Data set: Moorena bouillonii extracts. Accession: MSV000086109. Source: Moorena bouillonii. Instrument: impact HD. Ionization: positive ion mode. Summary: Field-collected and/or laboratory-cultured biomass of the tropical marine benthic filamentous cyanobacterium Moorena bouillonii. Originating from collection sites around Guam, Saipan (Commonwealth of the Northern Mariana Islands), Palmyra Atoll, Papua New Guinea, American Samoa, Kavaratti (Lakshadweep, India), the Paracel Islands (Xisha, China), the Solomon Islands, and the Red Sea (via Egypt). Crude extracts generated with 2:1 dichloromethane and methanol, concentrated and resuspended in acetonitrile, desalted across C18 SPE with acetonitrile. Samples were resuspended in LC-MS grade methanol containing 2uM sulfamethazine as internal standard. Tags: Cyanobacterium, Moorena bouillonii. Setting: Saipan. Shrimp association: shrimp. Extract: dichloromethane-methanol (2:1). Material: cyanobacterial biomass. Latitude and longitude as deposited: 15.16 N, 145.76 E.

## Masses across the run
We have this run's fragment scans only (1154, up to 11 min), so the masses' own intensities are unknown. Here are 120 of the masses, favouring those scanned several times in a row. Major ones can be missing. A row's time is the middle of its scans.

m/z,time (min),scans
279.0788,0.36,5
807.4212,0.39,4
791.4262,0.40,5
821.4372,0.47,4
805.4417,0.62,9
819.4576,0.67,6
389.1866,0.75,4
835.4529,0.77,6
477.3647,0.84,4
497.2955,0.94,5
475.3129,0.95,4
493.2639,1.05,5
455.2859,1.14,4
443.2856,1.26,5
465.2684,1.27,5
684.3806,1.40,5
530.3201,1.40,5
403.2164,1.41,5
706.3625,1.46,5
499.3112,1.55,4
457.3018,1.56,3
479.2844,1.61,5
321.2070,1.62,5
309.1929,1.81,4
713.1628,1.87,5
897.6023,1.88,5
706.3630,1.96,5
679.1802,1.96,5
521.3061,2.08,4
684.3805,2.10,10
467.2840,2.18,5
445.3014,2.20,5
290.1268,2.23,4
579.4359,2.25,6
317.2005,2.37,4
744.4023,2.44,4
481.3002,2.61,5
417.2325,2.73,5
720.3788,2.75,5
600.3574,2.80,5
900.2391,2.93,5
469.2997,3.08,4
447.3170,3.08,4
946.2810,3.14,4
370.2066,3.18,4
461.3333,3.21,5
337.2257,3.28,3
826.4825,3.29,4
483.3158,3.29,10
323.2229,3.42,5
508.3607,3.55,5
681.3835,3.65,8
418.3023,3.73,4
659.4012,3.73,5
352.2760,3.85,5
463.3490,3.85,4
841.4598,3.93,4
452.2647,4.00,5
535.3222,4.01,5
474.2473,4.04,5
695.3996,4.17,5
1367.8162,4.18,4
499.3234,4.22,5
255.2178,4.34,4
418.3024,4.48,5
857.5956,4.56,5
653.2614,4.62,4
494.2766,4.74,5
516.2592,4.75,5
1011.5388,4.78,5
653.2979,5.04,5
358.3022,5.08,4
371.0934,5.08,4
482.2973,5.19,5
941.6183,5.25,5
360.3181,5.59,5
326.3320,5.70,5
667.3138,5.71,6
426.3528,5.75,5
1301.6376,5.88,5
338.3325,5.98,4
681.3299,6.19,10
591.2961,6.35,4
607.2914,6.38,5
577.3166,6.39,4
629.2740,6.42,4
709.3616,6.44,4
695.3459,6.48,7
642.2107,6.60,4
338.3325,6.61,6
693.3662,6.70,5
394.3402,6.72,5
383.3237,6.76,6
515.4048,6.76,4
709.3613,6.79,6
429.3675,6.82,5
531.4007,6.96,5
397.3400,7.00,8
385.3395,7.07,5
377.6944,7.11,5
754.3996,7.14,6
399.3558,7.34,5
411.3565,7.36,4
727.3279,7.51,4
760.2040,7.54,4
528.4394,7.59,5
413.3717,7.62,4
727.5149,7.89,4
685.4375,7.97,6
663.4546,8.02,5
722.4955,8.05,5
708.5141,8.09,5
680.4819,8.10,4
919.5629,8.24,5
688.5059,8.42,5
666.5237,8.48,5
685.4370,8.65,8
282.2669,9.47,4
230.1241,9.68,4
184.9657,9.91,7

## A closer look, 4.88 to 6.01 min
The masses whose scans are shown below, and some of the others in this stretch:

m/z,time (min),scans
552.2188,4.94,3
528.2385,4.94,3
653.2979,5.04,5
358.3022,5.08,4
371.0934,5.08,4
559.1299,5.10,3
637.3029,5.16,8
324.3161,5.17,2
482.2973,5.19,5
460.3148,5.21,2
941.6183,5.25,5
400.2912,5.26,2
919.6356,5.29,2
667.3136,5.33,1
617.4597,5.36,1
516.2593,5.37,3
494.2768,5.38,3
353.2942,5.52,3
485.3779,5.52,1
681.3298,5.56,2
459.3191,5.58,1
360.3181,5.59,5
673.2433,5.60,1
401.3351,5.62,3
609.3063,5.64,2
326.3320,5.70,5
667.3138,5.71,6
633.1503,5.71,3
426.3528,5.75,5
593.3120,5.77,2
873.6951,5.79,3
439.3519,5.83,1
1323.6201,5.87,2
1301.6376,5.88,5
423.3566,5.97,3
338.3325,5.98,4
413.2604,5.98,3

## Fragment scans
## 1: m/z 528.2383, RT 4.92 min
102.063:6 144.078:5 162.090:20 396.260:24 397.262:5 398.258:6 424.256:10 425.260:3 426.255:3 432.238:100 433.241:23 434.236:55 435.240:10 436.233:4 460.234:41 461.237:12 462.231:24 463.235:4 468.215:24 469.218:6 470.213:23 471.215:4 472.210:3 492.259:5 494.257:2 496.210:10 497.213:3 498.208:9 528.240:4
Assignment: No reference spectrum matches. No confident formula. Neutral losses: CH4O to 496.210, C2H4O2 to 468.215.

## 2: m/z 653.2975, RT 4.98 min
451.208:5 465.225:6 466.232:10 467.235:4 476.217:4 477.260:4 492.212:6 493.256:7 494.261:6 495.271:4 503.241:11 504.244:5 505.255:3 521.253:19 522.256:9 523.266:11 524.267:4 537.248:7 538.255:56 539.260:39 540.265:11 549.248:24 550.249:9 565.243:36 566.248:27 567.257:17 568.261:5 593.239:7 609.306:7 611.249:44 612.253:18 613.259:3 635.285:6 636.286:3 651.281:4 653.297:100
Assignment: Likely formula C37H40N4O7 ([M+H]+, ion C37H41N4O7+).
Peak formulas, by exact mass: 653.297 C37H41N4O7+ precursor; 635.285 C37H39N4O6+ loss of H2O; 611.249 C34H35N4O7+ loss of C3H6; 609.306 C36H41N4O5+ loss of CO2; 593.239 C34H33N4O6+ loss of C3H8O; 565.243 C33H33N4O5+ loss of C4H8O2; 538.255 C29H36N3O7+; 537.248 C32H33N4O4+; 523.266 C29H37N3O6+•; 521.253 C31H37O7+; 504.244 C36H30N3+; 494.261 C35H32N3+; 493.256 C28H35N3O5+•; 492.212 C27H30N3O6+; 476.217 C27H30N3O5+; 466.232 C26H32N3O5+; 465.225 C26H31N3O5+•

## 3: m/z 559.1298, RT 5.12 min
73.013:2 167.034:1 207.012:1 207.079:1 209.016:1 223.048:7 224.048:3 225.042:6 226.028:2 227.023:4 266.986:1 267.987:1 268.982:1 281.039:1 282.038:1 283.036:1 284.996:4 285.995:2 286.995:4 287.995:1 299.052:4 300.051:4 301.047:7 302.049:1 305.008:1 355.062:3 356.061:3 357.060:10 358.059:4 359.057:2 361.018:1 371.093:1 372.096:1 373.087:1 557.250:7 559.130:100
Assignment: Best ion formula, uncertain: C26H25ClN6NaO3S+. A better scan would help confirm this.
Peak formulas, by exact mass: 559.130 C26H25ClN6NaO3S+ precursor; 299.052 C20H11OS+; 226.028 C8H8N3O3S+; 207.012 C10H7O3S+
Ranked candidates for C26H25ClN6O3S [M+Na]+: N#CCCN(C1CCCC1)S(=O)(=O)c1ccc(Nc2ncc3c(n2)-c2ccc(Cl)cc2NC(=O)C3)cc1 (0.08); [C-]#[N+]CCN(C1CCCC1)S(=O)(=O)c1ccc(Nc2ncc3c(n2)-c2ccc(Cl)cc2NC(=O)C3)cc1 (0.03); none of these (0.89)

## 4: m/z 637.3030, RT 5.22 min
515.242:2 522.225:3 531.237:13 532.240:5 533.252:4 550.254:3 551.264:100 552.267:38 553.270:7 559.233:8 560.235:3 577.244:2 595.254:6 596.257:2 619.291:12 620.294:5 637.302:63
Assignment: Level 4: C36H43F2N2O4P | [M+H]+.
Peak formulas, by exact mass: 637.302 C36H44F2N2O4P+ precursor; 619.291 C36H42F2N2O3P+ loss of H2O; 595.254 C33H38F2N2O4P+ loss of C3H6

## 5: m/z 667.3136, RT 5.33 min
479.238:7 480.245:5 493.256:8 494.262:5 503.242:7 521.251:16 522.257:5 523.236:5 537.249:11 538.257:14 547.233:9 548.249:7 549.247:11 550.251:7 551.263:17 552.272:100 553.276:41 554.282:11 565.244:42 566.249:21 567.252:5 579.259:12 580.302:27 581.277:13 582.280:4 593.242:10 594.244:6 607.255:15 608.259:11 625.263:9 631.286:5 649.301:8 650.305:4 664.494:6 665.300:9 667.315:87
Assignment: Best ion formula, uncertain: C38H43N4O7+. A better scan would help confirm this.
Peak formulas, by exact mass: 667.315 C38H43N4O7+ precursor; 649.301 C38H41N4O6+ loss of H2O; 607.255 C35H35N4O6+ loss of C3H8O; 579.259 C34H35N4O5+ loss of C4H8O2; 565.244 C33H33N4O5+; 552.272 C30H38N3O7+; 551.263 C30H37N3O7+•; 550.251 C37H32N3O2+; 549.247 C30H35N3O7+•; 547.233 C33H31N4O4+; 537.249 C32H33N4O4+; 523.236 C36H31N2O2+; 521.251 C29H35N3O6+•; 503.242 C31H35O6+; 479.238 C36H31O+

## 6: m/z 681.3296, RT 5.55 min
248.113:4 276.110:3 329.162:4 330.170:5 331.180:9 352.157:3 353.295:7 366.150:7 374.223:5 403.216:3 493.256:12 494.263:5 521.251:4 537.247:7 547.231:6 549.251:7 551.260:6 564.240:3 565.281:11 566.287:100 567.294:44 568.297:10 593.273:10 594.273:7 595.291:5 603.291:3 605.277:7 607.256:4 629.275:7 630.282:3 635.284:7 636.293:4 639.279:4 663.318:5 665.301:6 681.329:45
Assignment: Likely formula C39H44N4O7 ([M+H]+, ion C39H45N4O7+). A better scan would help confirm this.
Peak formulas, by exact mass: 681.329 C39H45N4O7+ precursor; 663.318 C39H43N4O6+ loss of H2O; 635.284 C37H39N4O6+ loss of C2H6O; 629.275 C38H37N4O5+; 595.291 C35H39N4O5+ loss of C4H6O2; 567.294 C31H41N3O7+•; 566.287 C31H40N3O7+; 565.281 C34H37N4O4+; 493.256 C28H35N3O5+•; 374.223 C24H28N3O+; 366.150 C25H20NO2+; 353.295 C24H37N2+; 331.180 C22H23N2O+; 330.170 C19H24NO4+

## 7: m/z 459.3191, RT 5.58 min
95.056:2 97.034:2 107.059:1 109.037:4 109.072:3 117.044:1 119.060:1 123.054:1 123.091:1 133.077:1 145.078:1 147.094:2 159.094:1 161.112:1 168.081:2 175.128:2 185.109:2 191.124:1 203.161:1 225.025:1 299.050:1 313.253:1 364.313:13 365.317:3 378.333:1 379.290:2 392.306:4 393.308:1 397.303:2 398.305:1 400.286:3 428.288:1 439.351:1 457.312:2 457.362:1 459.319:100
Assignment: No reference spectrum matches. No confident formula. Fragments with one fitting formula: 168.081 C12H10N+, 119.060 C7H7N2+.

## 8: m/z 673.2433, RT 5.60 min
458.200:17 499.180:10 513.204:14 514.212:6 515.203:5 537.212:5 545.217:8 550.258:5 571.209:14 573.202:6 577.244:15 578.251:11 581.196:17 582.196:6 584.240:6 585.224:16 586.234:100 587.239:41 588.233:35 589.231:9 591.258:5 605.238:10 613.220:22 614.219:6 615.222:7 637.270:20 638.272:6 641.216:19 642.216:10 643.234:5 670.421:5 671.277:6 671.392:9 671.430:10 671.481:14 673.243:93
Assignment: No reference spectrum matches. No confident formula. Neutral losses: CH4O to 641.216, C2H4O2 to 613.220.

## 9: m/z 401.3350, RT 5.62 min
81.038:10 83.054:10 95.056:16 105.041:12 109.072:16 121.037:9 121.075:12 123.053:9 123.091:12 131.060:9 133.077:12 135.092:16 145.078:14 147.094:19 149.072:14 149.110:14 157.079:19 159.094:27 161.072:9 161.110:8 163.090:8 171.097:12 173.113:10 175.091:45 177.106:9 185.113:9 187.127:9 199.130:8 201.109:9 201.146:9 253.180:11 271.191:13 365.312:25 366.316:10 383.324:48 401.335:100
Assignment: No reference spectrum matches. No confident formula. Neutral losses: H2O to 383.324. Fragments with one fitting formula: 135.092 C8H11N2+, 131.060 C8H7N2+.

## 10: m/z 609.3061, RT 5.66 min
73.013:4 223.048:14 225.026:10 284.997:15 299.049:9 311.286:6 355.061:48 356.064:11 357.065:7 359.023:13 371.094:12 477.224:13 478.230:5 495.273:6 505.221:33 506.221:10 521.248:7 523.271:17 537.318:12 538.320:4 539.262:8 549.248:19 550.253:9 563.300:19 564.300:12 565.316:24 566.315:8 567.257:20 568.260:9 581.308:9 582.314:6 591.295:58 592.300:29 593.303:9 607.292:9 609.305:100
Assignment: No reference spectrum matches. Tentative formulas, best first: C34H42N4NaO5+ 0.10. Neutral losses: H2O to 591.295, C3H6 to 567.257, CO2 to 565.316, CH2O2 to 563.300.

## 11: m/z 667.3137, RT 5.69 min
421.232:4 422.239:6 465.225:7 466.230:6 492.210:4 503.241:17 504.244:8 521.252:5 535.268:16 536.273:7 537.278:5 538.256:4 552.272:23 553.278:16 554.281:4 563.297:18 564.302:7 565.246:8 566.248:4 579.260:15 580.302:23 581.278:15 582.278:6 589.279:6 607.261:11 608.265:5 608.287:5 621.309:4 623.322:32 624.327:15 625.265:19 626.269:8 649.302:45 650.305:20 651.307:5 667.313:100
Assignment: Best ion formula, uncertain: C38H43N4O7+.
Peak formulas, by exact mass: 667.313 C38H43N4O7+ precursor; 649.302 C38H41N4O6+ loss of H2O; 625.265 C35H37N4O7+ loss of C3H6; 623.322 C37H43N4O5+ loss of CO2; 621.309 C37H41N4O5+ loss of CH2O2; 608.287 C37H40N2O6+•; 589.279 C36H37N4O4+ loss of C2H6O3; 579.260 C34H35N4O5+ loss of C4H8O2; 553.278 C30H39N3O7+•; 552.272 C30H38N3O7+; 538.256 C29H36N3O7+; 537.278 C37H35N3O+•; 535.268 C32H39O7+; 466.230 C35H30O+•; 465.225 C26H31N3O5+•; 421.232 C22H33N2O6+

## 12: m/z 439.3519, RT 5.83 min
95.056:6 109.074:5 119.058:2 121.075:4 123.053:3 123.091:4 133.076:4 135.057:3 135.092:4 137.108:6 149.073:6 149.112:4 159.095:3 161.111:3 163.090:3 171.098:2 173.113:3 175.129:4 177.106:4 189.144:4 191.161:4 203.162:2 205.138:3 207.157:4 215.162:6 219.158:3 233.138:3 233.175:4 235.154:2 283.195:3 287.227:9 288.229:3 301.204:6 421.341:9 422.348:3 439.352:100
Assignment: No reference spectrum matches. No confident formula. Neutral losses: H2O to 421.341. Fragments with one fitting formula: 137.108 C8H13N2+, 135.092 C8H11N2+, 133.076 C8H9N2+.

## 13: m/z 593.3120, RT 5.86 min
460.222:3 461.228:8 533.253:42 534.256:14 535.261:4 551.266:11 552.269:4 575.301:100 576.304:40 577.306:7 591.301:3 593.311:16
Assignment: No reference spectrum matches. No confident formula. Neutral losses: H2O to 575.301, C3H6 to 551.266.

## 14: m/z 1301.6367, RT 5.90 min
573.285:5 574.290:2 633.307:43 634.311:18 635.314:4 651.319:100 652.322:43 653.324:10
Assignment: Best ion formula, uncertain: C76H85N8O12+. This ion alone may not settle the call. Some main peaks are unassigned, so the spectrum may be mixed.

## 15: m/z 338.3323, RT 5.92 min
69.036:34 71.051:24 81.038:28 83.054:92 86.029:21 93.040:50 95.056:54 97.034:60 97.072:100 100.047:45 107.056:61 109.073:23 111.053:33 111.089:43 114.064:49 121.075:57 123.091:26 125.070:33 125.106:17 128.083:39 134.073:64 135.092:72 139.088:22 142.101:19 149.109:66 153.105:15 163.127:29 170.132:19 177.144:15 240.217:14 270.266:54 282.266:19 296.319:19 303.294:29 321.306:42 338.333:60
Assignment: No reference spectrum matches. No confident formula. Neutral losses: NH3 to 321.306, H2O + NH3 to 303.294. Fragments with one fitting formula: 135.092 C8H11N2+.

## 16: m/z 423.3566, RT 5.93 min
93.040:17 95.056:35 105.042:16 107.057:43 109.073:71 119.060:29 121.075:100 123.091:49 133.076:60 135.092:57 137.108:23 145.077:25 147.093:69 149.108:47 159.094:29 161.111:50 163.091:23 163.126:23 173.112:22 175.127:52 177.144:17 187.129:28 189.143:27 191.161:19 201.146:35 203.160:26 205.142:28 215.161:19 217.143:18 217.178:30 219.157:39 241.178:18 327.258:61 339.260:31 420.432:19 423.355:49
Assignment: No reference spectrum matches. No confident formula. Fragments with one fitting formula: 137.108 C8H13N2+, 135.092 C8H11N2+, 133.076 C8H9N2+.

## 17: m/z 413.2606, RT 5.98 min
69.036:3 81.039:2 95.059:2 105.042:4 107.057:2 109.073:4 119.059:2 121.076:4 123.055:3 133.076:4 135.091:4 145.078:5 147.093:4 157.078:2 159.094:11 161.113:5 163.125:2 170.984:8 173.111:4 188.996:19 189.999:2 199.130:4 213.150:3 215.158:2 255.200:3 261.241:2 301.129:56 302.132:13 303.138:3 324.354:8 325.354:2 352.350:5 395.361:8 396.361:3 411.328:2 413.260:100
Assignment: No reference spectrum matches. No confident formula. Fragments with one fitting formula: 135.091 C8H11N2+, 133.076 C8H9N2+, 121.076 C7H9N2+.

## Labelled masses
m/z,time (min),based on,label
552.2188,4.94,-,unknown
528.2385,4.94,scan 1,unknown
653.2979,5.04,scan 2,probably C37H40N4O7 [M+H]+
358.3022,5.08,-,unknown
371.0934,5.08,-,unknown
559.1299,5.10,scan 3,tentatively C26H25ClN6NaO3S+
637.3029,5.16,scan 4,probably C36H43F2N2O4P [M+H]+
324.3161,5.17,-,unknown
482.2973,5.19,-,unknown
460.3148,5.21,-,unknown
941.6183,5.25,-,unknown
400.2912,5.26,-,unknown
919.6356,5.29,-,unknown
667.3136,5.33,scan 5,tentatively C38H43N4O7+
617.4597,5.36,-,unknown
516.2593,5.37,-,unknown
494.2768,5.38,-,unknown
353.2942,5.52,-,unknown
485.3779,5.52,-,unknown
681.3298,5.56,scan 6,probably C39H44N4O7 [M+H]+
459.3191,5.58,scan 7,unknown
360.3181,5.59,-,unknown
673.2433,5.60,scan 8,unknown
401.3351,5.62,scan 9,unknown
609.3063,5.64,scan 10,unknown
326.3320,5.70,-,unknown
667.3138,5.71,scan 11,tentatively C38H43N4O7+
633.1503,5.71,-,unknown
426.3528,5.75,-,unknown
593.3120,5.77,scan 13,unknown
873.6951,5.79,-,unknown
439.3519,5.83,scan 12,unknown
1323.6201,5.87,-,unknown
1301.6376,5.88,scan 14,tentatively C76H85N8O12+ (the spectrum may be mixed)
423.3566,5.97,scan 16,unknown
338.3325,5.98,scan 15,unknown
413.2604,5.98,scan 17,unknown